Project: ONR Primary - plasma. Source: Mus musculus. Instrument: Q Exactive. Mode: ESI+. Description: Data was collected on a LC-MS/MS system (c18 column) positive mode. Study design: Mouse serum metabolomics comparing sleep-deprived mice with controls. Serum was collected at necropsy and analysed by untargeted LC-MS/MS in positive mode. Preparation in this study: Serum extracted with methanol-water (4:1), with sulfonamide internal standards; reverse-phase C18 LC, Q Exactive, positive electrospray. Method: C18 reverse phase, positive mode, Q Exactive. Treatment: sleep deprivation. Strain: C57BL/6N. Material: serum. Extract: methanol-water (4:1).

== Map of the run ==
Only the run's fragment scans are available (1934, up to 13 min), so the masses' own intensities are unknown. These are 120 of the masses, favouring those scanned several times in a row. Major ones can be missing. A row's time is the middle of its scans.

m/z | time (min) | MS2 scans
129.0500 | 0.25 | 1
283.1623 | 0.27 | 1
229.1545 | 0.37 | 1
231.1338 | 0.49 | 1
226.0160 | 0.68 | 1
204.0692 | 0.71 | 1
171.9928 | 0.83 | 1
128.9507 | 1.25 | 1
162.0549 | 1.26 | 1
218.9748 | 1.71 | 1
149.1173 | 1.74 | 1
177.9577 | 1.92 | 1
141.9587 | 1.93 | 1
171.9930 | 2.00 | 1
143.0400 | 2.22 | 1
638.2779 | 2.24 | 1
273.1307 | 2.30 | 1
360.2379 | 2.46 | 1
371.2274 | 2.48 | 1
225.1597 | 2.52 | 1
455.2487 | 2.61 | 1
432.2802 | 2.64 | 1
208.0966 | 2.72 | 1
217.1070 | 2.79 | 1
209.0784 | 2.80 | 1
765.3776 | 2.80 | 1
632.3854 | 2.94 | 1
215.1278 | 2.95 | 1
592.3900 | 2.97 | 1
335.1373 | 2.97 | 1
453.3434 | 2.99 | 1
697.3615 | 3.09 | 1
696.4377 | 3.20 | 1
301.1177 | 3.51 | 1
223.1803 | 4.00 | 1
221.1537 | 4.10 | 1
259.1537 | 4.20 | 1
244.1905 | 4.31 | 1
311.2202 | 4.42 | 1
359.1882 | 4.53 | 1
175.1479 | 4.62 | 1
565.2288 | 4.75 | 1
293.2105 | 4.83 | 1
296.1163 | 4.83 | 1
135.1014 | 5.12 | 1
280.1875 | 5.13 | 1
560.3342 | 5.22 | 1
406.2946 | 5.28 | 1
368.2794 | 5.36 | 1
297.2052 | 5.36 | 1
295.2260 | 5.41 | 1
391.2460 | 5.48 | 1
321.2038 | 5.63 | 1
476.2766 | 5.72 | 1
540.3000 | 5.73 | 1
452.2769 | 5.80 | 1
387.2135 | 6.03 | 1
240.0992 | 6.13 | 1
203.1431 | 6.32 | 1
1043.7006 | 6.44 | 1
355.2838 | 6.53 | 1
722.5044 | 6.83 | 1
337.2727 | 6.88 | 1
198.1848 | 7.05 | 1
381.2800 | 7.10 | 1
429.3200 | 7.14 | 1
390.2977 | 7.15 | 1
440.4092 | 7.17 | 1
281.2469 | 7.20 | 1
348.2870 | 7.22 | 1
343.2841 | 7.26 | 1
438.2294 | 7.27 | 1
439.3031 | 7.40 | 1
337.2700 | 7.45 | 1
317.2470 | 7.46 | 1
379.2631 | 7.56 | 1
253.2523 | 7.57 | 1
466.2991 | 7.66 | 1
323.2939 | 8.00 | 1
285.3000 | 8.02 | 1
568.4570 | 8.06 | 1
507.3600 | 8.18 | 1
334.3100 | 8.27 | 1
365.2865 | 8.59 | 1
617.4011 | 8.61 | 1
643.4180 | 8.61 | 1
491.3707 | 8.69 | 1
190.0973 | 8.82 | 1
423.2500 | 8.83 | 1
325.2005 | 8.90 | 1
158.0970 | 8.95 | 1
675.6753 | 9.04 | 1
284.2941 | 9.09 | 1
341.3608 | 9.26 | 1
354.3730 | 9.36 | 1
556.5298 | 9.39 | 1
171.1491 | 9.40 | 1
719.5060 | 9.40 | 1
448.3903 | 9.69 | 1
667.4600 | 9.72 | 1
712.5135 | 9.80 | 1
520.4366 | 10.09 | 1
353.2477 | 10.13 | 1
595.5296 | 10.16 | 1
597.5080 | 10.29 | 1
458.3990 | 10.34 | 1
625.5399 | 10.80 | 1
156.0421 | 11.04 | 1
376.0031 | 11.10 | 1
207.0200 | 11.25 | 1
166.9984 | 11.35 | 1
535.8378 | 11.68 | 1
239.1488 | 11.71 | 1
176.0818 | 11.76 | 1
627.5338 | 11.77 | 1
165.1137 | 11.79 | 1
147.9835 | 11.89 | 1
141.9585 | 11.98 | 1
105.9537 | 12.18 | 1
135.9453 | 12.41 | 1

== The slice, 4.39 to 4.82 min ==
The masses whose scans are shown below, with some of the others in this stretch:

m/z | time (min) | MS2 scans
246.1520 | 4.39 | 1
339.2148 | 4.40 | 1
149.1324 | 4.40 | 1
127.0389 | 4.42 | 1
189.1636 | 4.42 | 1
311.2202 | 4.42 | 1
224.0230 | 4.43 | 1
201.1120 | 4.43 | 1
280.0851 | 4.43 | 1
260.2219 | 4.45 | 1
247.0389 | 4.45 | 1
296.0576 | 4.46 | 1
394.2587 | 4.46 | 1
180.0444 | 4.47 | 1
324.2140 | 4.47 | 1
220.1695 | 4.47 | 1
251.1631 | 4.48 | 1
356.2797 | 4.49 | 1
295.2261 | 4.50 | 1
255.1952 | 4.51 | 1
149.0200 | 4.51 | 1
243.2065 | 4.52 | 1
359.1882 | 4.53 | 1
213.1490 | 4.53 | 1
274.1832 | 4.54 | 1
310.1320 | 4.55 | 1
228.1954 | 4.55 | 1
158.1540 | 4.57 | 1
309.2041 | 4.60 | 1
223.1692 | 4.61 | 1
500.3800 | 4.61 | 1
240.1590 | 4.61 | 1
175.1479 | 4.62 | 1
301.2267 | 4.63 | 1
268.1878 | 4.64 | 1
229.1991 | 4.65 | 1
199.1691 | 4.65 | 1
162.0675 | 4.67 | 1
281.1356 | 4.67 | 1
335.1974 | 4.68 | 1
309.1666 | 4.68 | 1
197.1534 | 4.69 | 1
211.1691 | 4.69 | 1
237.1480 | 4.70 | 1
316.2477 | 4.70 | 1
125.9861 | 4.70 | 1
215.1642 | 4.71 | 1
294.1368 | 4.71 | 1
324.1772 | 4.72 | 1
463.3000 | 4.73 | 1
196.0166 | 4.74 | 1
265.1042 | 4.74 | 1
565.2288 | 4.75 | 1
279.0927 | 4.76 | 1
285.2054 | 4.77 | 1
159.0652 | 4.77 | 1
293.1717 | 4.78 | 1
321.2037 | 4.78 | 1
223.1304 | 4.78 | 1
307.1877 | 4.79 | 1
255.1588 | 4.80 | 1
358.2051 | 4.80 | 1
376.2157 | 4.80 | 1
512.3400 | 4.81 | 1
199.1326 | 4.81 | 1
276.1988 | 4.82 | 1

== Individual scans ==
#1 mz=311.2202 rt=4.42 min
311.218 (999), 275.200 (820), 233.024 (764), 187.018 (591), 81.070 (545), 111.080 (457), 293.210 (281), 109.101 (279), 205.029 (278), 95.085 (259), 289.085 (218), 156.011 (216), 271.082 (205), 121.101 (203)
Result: Neutral losses: H2O to 293.210, 2 H2O to 275.200. Best ion formula, uncertain: C18H31O4+. This scan alone may not settle the call.

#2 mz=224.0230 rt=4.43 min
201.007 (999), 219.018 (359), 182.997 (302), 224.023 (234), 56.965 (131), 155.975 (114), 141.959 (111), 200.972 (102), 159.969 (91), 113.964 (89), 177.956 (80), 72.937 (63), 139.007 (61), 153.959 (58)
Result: Likely inorganic or metal-containing ion. This scan alone may not settle the call.

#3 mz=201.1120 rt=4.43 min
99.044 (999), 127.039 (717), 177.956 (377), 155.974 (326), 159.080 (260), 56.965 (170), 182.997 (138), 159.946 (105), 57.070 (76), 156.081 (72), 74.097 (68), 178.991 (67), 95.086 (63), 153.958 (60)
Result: Fragment formulas: 127.039 C6H7O3+, 99.044 C5H7O2+, 95.086 C7H11+, 57.070 C4H9+. Ion C10H17O4+, likely [M+H]+ of C10H16O4; structure open.

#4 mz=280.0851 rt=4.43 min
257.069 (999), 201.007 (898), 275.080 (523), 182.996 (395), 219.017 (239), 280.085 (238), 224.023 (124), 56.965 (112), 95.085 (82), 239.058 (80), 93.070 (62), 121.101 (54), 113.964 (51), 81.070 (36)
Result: Likely metal adduct ion.

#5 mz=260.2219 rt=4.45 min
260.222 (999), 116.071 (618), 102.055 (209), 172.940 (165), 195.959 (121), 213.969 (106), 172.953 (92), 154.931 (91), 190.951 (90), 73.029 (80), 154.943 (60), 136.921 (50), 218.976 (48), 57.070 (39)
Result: [M+H]+ of C14H29NO3; probably CCCCCCCCCCNC(C(=O)O)C(C)O or a near isomer.

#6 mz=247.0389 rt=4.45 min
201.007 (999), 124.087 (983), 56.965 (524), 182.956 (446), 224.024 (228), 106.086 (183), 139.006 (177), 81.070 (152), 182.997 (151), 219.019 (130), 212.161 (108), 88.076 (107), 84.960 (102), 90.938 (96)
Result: Small ions: 88.076 C4H10NO+, 81.070 C6H9+. Formula: undetermined. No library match.

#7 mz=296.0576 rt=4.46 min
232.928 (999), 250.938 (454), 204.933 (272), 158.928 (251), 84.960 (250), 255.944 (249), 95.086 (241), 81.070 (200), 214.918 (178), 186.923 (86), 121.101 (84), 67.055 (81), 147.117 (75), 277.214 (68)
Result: Likely inorganic or metal-containing ion.

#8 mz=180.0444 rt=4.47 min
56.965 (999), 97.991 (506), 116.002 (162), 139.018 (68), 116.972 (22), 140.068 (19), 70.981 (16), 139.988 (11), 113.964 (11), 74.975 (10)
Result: Reads as calcium adduct ion (CaC6H10N3O+).

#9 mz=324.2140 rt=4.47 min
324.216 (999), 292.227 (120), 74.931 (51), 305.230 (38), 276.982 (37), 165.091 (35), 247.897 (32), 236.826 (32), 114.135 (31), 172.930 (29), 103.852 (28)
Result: Best ion formula, uncertain: C16H31NNaO4+. This ion alone may not settle the call.

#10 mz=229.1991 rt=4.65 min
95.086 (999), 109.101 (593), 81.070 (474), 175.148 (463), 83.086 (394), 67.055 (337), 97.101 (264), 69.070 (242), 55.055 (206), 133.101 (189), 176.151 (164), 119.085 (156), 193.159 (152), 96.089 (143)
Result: The ion is C13H26NO2+. The selected precursor is its M+1 isotope peak.

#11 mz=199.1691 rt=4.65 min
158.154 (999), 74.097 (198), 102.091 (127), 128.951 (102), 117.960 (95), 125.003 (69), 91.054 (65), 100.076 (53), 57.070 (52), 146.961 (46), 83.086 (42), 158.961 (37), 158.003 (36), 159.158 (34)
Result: Ion C12H23O2+, likely [M+H]+ of C12H22O2; structure open. Some main peaks are unassigned, so the spectrum may be mixed.

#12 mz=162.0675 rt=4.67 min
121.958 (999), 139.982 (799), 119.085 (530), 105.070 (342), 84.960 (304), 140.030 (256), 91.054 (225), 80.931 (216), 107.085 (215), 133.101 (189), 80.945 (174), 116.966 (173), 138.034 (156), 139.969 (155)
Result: Small ions: 105.070 C8H9+, 91.054 C7H7+. Formula: undetermined. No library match.

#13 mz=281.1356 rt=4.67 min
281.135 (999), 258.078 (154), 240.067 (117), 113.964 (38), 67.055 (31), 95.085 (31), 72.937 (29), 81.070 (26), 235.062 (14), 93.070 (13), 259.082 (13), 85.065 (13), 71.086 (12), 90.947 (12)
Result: Best ion formula, uncertain: C13H22NaO5+.

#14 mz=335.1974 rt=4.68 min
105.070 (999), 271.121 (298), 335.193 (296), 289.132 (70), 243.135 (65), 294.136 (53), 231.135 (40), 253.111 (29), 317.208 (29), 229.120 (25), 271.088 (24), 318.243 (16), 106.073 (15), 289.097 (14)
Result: Small ions: 105.070 C8H9+. Formula: undetermined. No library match.

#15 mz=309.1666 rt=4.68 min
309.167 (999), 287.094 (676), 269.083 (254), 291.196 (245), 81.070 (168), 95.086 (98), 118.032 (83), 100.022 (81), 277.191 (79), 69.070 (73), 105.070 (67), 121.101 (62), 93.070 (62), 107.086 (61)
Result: Best ion formula, uncertain: C15H26NaO5+. This ion alone may not settle the call.

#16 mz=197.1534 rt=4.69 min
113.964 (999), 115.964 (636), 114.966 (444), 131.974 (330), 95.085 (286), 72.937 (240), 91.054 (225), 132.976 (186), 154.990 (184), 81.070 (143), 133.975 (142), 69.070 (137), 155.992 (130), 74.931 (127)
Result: Peaks explained: 95.085 C7H11+, 91.054 C7H7+. Best ion formula, uncertain: C12H21O2+. Some main peaks are unassigned, so the spectrum may be mixed.

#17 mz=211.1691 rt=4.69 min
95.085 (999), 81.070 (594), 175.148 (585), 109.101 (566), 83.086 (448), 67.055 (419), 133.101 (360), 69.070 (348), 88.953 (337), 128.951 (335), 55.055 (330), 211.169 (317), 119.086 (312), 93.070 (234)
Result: Neutral losses: 2 H2O to 175.148. Likely the lipid FA 13:1;O (C13H24O3, [M+H-H2O]+).

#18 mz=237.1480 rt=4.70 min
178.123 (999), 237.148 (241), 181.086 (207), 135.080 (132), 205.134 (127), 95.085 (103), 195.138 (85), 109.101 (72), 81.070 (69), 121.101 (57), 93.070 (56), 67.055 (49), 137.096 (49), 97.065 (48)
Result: Neutral losses: C4H8 to 181.086. The ion is C14H21O3+. Some main peaks are unassigned, so the spectrum may be mixed.

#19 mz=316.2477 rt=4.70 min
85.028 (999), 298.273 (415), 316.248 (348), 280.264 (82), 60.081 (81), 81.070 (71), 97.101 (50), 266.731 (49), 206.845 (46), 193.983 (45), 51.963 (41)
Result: The ion is C17H34NO4+. This scan alone may not settle the call.

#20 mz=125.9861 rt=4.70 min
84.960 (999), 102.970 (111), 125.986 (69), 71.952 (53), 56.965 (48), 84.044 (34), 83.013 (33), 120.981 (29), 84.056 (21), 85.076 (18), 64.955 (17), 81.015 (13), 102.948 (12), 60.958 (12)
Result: Reads as calcium adduct ion (CaC3H4NO2+).

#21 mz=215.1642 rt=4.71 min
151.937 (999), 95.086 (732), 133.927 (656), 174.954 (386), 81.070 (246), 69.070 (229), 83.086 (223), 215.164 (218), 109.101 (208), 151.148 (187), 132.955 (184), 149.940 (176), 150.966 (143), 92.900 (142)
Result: Neutral losses: CH2O2 + H2O to 151.148. Assigned ions: 95.086 C7H11+, 81.070 C6H9+, 69.070 C5H9+. Ion C12H23O3+, likely [M+H]+ of C12H22O3; structure open. Some main peaks are unassigned, so the spectrum may be mixed.

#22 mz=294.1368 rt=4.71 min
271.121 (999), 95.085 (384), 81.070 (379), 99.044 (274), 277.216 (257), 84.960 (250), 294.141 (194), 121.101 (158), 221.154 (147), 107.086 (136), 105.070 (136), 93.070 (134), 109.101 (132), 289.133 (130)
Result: Small ions: 121.101 C9H13+, 107.086 C8H11+, 99.044 C5H7O2+, 95.085 C7H11+, 81.070 C6H9+. Formula: undetermined. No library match.

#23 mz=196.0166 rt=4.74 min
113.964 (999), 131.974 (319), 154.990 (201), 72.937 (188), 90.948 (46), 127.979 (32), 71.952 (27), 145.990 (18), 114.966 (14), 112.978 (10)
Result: Likely inorganic or metal-containing ion.

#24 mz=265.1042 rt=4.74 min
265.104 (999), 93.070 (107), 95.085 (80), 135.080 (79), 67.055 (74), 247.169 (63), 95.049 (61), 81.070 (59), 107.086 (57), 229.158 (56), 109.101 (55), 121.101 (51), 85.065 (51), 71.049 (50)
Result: Best ion formula, uncertain: C12H18NaO5+. This scan alone may not settle the call.

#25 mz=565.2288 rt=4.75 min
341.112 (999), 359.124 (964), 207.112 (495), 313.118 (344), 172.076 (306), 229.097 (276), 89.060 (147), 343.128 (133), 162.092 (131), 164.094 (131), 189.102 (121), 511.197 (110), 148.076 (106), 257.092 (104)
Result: Neutral losses: 3 H2O to 511.197. Small ions: 89.060 C4H9O2+. Formula: undetermined. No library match.

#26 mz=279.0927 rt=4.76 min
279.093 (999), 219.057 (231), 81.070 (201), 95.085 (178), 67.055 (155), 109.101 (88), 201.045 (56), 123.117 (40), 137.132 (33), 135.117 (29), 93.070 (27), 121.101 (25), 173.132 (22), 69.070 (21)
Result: Neutral losses: C6H6 to 201.045. The ion is C18H16OP+.

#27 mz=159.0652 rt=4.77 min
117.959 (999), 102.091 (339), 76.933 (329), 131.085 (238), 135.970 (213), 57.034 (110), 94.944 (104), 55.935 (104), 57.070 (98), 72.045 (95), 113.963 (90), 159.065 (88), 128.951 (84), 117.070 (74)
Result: Likely inorganic or metal-containing ion. This scan alone may not settle the call.

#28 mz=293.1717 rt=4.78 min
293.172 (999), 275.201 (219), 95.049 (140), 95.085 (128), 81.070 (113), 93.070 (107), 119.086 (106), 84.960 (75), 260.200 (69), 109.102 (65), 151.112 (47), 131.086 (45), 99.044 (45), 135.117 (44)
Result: Assigned ions: 95.085 C7H11+, 95.049 C6H7O+, 81.070 C6H9+. Ion C15H26NaO4+, likely [M+Na]+ of C15H26O4; structure open.

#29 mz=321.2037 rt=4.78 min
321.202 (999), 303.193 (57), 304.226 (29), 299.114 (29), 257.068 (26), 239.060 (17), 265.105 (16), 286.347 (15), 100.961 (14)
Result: Neutral losses: H2O to 303.193. Best ion formula, uncertain: C17H30NaO4+. This ion alone may not settle the call.

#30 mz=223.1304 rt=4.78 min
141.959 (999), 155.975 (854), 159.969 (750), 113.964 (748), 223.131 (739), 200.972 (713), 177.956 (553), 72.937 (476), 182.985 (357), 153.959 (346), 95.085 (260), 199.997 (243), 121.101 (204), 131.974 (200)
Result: Small ions: 95.085 C7H11+. Formula: undetermined. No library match.

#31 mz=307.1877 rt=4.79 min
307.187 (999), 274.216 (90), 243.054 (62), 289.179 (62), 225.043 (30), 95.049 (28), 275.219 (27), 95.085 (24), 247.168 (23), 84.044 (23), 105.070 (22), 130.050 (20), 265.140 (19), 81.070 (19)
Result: Neutral losses: H2O to 289.179, C3H6 to 265.140. Best ion formula, uncertain: C16H28NaO4+.

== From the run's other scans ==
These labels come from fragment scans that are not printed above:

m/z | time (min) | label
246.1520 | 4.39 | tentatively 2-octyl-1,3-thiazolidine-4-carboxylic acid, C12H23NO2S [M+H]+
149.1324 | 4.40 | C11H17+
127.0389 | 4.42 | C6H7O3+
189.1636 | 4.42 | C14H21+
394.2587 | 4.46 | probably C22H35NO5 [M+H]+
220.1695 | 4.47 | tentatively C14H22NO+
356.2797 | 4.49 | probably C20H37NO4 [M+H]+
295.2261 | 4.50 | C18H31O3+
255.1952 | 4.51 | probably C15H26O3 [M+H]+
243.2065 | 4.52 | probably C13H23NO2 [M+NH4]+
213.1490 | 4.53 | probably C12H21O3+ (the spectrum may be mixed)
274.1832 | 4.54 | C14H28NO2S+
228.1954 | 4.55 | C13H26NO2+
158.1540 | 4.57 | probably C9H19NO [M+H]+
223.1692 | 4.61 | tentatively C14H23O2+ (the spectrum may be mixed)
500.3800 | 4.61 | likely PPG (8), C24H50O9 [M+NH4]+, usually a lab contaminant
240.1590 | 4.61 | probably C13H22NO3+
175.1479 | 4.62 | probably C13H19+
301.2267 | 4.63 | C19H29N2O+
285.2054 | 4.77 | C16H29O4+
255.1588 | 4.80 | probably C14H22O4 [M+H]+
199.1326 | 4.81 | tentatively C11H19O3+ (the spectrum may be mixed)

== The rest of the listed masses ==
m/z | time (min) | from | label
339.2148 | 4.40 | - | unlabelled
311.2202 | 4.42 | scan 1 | tentatively C18H31O4+
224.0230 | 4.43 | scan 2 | probably an inorganic or metal-containing ion
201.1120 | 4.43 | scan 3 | probably C10H16O4 [M+H]+
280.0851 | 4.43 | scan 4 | probably a metal adduct ion
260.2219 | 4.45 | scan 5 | likely CCCCCCCCCCNC(C(=O)O)C(C)O or an isomer, C14H29NO3 [M+H]+
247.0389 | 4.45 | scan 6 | unlabelled
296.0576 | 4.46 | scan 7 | probably an inorganic or metal-containing ion
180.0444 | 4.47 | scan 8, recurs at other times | probably a calcium adduct ion (perhaps background, or a peak's tail)
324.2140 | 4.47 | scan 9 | tentatively C16H31NNaO4+
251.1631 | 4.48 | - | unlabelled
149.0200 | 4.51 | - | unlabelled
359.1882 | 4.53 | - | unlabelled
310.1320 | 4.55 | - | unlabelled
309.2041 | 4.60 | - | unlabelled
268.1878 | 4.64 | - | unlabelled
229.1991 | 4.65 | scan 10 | perhaps an isotope peak of C13H26NO2+
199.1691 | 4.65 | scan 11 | probably C12H22O2 [M+H]+ (the spectrum may be mixed)
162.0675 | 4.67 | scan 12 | unlabelled
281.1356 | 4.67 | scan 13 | tentatively C13H22NaO5+
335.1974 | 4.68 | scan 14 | unlabelled
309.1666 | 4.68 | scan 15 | tentatively C15H26NaO5+
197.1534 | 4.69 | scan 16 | tentatively C12H21O2+ (the spectrum may be mixed)
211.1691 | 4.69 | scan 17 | likely FA 13:1;O, C13H24O3 [M+H-H2O]+
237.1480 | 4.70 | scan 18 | probably C14H21O3+ (the spectrum may be mixed)
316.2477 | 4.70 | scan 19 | probably C17H34NO4+
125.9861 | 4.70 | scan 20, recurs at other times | probably a calcium adduct ion (perhaps background, or a peak's tail)
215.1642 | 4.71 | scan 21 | probably C12H22O3 [M+H]+ (the spectrum may be mixed)
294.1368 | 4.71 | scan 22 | unlabelled
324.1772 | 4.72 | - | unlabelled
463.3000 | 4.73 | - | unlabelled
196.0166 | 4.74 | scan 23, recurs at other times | probably an inorganic or metal-containing ion (perhaps background, or a peak's tail)
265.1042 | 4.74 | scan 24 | tentatively C12H18NaO5+
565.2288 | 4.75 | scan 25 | unlabelled
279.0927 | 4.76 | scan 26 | probably C18H16OP+
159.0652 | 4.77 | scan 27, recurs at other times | probably an inorganic or metal-containing ion (perhaps background, or a peak's tail)
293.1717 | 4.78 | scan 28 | probably C15H26O4 [M+Na]+
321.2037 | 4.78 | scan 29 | tentatively C17H30NaO4+
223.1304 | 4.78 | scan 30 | unlabelled
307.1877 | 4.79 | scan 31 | tentatively C16H28NaO4+
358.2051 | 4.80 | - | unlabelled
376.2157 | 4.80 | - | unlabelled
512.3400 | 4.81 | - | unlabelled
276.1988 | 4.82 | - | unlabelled